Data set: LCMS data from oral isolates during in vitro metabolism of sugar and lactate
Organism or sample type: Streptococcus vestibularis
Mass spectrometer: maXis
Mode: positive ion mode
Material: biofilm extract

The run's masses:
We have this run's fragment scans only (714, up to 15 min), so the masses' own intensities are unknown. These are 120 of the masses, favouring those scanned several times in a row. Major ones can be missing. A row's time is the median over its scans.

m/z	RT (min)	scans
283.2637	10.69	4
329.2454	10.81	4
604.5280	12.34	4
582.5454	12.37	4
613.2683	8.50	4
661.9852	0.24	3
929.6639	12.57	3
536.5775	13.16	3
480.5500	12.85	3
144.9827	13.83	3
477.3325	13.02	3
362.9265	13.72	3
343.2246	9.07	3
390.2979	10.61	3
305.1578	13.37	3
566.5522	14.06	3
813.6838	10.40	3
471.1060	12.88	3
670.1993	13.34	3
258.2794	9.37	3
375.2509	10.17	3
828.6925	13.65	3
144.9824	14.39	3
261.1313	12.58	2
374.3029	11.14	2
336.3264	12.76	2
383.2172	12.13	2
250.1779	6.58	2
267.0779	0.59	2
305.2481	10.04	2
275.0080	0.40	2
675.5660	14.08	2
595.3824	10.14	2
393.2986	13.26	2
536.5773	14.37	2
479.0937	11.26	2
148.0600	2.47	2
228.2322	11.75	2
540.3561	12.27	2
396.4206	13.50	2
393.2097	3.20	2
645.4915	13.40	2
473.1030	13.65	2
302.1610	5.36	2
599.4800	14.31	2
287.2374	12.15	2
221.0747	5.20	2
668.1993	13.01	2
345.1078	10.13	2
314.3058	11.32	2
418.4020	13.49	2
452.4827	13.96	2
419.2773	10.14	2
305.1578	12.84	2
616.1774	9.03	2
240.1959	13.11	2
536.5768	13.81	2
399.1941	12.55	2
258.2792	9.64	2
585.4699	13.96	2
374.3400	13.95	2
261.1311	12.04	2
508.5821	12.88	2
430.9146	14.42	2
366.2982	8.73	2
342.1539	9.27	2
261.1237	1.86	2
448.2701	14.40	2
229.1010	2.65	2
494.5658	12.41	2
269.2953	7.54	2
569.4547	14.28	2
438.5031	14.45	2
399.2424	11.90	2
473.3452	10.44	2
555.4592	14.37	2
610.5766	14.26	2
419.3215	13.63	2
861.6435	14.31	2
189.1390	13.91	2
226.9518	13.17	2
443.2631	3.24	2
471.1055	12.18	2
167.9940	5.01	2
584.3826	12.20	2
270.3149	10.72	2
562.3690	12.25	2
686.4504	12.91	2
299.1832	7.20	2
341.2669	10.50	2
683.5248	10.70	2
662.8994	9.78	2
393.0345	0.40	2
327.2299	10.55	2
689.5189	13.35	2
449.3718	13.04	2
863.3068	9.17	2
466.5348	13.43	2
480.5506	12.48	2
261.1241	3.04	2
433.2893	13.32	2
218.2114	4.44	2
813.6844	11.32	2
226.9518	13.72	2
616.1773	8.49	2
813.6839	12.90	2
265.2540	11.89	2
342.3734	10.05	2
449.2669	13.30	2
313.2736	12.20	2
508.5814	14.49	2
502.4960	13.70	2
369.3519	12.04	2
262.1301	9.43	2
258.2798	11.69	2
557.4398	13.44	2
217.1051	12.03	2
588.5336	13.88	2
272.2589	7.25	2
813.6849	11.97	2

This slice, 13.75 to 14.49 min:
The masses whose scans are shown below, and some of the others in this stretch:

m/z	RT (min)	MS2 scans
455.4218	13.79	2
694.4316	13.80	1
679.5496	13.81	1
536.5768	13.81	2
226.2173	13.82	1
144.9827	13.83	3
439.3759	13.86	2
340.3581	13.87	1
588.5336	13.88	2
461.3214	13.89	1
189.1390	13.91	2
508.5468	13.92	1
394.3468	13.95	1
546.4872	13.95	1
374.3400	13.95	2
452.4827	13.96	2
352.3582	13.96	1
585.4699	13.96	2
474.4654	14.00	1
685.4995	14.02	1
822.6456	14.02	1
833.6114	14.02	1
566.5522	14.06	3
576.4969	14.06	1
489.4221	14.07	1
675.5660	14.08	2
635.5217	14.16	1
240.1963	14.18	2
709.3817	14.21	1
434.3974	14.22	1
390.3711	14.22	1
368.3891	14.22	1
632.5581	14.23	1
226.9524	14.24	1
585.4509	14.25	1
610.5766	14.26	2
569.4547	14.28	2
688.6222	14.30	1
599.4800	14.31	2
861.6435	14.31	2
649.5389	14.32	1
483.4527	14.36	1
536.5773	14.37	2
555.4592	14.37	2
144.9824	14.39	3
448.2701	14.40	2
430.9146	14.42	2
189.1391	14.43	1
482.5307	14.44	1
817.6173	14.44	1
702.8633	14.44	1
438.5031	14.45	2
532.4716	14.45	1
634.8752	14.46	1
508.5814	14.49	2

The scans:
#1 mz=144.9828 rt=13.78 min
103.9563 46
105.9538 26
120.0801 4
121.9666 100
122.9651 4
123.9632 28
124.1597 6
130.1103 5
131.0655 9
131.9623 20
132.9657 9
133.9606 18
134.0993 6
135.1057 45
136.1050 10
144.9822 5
Likely inorganic or metal-containing ion.

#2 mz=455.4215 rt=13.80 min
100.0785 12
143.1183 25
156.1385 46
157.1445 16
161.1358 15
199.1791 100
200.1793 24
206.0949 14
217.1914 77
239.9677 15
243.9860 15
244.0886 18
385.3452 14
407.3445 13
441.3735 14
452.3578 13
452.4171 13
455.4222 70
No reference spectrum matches. Tentative formulas, best first: C27H55N2O3+ 0.28.

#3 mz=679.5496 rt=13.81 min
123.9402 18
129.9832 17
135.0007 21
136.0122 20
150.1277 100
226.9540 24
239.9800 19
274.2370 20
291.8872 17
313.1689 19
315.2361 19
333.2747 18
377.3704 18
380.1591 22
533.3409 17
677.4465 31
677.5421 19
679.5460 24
Ion formula probably C39H76NaO7+. This ion alone may not settle the call. Some main peaks are unassigned, so the spectrum may be mixed.

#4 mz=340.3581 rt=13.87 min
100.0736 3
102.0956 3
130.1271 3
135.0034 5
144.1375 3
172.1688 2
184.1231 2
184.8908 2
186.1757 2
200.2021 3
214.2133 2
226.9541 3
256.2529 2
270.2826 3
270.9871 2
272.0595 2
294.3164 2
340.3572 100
Ion formula probably C22H46NO+.

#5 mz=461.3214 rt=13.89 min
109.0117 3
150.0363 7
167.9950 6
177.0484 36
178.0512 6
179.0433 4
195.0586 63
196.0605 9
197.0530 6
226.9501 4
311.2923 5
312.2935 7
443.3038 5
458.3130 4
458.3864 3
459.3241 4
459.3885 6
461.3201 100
Ion C27H45N2O2S+, likely [M+H]+ of C27H44N2O2S; structure open. Likely class: Benzothiazoles.
Peak formulas, by exact mass:
  109.0117 C6H5S+
  150.0363 C8H8NS+
  177.0484 C9H9N2S+
  195.0586 C9H11N2OS+
  311.2923 C20H39O2+
  443.3038 C27H43N2OS+ (H2O lost)
  461.3201 C27H45N2O2S+ (precursor)
Ranked candidates for C27H44N2O2S [M+H]+:
  CCCCCCCCCCCCCCCCCC(=O)OCCNc1nc2ccccc2s1 (in silico) (14%)
  not listed (86%)

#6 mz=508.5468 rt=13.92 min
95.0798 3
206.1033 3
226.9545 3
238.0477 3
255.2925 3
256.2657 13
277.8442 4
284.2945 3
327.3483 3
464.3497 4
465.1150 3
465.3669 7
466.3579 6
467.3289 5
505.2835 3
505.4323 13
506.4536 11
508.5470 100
Ion formula probably C34H70NO+. A better scan would help confirm this.

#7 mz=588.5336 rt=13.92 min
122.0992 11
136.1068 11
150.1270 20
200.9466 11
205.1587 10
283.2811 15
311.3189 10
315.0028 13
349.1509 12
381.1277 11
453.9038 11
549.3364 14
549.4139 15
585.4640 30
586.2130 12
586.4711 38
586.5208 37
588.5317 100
Ion formula probably C36H71NNaO3+. This ion alone may not settle the call.

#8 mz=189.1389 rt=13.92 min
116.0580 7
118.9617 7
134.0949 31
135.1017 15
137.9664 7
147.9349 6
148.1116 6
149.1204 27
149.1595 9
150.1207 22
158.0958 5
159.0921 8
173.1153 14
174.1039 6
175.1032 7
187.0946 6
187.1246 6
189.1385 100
Ion C12H17N2+, likely [M+H]+ of C12H16N2; structure open.

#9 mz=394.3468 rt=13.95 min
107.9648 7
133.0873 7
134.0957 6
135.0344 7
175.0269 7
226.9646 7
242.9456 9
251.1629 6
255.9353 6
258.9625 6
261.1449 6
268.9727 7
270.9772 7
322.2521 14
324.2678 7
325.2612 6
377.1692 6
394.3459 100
Ion formula probably C28H44N+. A better scan would help confirm this.

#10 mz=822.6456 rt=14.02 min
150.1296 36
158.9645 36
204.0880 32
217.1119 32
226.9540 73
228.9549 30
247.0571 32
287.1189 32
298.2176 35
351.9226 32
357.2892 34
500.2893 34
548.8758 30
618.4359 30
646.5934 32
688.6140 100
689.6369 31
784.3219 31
Ion formula probably C46H89NNaO9+. This ion alone may not settle the call.

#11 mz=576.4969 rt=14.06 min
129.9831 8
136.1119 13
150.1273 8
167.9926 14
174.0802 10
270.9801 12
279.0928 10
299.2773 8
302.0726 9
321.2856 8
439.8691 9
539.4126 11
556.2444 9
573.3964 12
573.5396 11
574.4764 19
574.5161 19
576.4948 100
Ion formula probably C34H67NNaO4+. This ion alone may not settle the call.

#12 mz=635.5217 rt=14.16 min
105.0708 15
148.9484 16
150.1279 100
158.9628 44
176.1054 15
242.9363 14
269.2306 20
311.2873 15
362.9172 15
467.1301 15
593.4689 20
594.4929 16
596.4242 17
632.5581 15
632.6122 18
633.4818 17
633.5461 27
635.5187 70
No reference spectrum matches. Formula: undetermined. Neutral losses: C3H6 to 593.4689. By mass alone: 150.1279 C10H16N+.

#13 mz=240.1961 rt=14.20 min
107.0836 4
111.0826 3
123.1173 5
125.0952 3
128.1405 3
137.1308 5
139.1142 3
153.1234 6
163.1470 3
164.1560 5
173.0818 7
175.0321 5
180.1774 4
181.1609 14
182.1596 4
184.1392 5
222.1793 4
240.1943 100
Ion formula probably C14H26NO2+. A better scan would help confirm this.

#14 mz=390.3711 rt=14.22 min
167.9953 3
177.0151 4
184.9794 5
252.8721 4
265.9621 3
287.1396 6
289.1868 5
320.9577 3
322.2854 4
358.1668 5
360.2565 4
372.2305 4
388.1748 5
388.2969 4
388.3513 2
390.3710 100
Ion formula probably C24H49NNaO+. This ion alone may not settle the call.

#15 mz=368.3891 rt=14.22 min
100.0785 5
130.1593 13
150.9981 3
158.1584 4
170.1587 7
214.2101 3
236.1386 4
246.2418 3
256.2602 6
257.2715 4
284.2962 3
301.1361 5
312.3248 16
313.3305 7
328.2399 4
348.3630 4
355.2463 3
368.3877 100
Ion formula probably C24H50NO+.

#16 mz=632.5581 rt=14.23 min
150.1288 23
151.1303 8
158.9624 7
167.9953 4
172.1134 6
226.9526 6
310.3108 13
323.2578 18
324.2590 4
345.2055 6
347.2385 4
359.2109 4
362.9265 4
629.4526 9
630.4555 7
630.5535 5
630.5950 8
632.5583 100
Ion formula C38H75NNaO4+; adduct and structure open. This ion alone may not settle the call.

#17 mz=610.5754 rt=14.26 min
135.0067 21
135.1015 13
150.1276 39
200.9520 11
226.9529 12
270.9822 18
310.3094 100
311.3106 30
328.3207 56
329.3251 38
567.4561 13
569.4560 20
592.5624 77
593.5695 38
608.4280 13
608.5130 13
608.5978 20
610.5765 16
Likely the lipid Cer 38:1;O3 (C38H75NO4, [M+H]+).
Peak formulas, by exact mass:
  135.1015 C6H15O3+
  150.1276 C10H16N+
  310.3094 C20H40NO+
  328.3207 C20H42NO2+
  592.5624 C38H74NO3+ (H2O lost)
  610.5765 C38H76NO4+ (precursor)

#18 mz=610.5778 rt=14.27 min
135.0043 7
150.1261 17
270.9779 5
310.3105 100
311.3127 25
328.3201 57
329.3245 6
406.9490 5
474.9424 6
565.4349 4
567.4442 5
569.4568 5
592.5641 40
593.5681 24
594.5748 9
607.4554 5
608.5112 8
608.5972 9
Ion C38H76NO4+, likely [M+H]+ of C38H75NO4; structure open.
Peak formulas, by exact mass:
  150.1261 C10H16N+
  310.3105 C20H40NO+
  328.3201 C20H42NO2+
  592.5641 C38H74NO3+ (H2O lost)

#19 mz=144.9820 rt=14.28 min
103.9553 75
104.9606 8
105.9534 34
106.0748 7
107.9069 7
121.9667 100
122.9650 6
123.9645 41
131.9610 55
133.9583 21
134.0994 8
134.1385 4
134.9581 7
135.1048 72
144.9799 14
Likely inorganic or metal-containing ion.

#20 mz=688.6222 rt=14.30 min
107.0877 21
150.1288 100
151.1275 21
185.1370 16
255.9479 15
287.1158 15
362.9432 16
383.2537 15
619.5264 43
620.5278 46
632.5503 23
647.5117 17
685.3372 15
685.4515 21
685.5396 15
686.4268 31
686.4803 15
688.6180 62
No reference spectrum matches. Formula: undetermined. Neutral losses: C4H8 to 632.5503. By mass alone: 150.1288 C10H16N+.

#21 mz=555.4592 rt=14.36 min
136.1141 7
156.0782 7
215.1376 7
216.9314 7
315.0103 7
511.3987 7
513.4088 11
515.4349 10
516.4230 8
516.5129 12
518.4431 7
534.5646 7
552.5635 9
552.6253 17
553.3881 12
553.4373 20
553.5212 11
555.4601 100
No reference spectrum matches. Formula: undetermined. Neutral losses: C3H6 to 513.4088.

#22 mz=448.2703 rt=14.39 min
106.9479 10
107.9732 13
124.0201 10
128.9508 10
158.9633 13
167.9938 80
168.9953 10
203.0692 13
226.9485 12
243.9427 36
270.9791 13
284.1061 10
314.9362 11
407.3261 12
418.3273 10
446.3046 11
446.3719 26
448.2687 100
Ion formula probably C25H38NO6+.

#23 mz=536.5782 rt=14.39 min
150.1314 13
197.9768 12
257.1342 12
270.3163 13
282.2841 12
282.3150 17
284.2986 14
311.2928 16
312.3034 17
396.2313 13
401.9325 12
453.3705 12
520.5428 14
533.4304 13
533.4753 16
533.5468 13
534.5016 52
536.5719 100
Ion formula probably C36H74NO+. A better scan would help confirm this. Some main peaks are unassigned, so the spectrum may be mixed.

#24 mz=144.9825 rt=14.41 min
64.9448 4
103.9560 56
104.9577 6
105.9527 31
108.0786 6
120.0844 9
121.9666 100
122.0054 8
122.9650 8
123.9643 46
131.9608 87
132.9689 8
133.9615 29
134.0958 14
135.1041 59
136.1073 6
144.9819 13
Likely inorganic or metal-containing ion.

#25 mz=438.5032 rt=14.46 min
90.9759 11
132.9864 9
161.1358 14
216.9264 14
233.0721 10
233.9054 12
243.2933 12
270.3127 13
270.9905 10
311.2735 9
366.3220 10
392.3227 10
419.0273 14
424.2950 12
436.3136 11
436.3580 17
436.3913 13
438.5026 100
Ion formula probably C30H64N+. A better scan would help confirm this.

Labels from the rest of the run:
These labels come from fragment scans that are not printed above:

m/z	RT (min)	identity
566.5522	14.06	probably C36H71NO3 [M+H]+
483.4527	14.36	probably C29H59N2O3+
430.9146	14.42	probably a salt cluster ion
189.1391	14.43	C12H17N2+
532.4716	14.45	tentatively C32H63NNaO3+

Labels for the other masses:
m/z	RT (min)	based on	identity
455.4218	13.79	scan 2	unassigned
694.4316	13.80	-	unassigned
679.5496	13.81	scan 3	tentatively C39H76NaO7+ (the spectrum may be mixed)
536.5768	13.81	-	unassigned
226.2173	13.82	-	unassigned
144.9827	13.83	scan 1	probably an inorganic or metal-containing ion
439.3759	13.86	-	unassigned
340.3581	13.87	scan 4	tentatively C22H46NO+
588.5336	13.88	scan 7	tentatively C36H71NNaO3+
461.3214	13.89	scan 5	probably C27H44N2O2S [M+H]+
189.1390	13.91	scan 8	probably C12H16N2 [M+H]+
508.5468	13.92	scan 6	tentatively C34H70NO+
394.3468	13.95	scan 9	tentatively C28H44N+
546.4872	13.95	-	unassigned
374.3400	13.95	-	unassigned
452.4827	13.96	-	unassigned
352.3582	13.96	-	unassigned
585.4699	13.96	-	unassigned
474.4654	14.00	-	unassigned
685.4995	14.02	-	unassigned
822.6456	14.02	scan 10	tentatively C46H89NNaO9+
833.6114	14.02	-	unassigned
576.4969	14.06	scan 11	tentatively C34H67NNaO4+
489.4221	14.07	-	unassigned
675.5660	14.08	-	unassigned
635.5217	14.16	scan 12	unassigned
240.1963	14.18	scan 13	tentatively C14H26NO2+
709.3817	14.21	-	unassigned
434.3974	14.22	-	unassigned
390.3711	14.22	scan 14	tentatively C24H49NNaO+
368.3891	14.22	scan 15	tentatively C24H50NO+
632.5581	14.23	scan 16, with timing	probably [M+Na]+ of the molecule that gives 610.5766 (likely Cer 38:1;O3)
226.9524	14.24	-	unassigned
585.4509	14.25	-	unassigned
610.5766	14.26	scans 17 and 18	likely Cer 38:1;O3, C38H75NO4 [M+H]+
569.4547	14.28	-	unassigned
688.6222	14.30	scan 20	unassigned
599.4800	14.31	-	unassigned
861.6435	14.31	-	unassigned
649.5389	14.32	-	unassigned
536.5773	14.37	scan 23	tentatively C36H74NO+ (the spectrum may be mixed)
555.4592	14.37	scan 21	unassigned
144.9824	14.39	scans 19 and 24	probably an inorganic or metal-containing ion
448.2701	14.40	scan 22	tentatively C25H38NO6+
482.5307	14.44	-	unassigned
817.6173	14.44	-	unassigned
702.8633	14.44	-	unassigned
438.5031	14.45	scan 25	tentatively C30H64N+
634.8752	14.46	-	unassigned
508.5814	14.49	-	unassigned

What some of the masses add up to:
- At 14.26 min, 2 masses probably come from one molecule, likely Cer 38:1;O3 (C38H75NO4): 610.5766 [M+H]+ and 632.5581 [M+Na]+.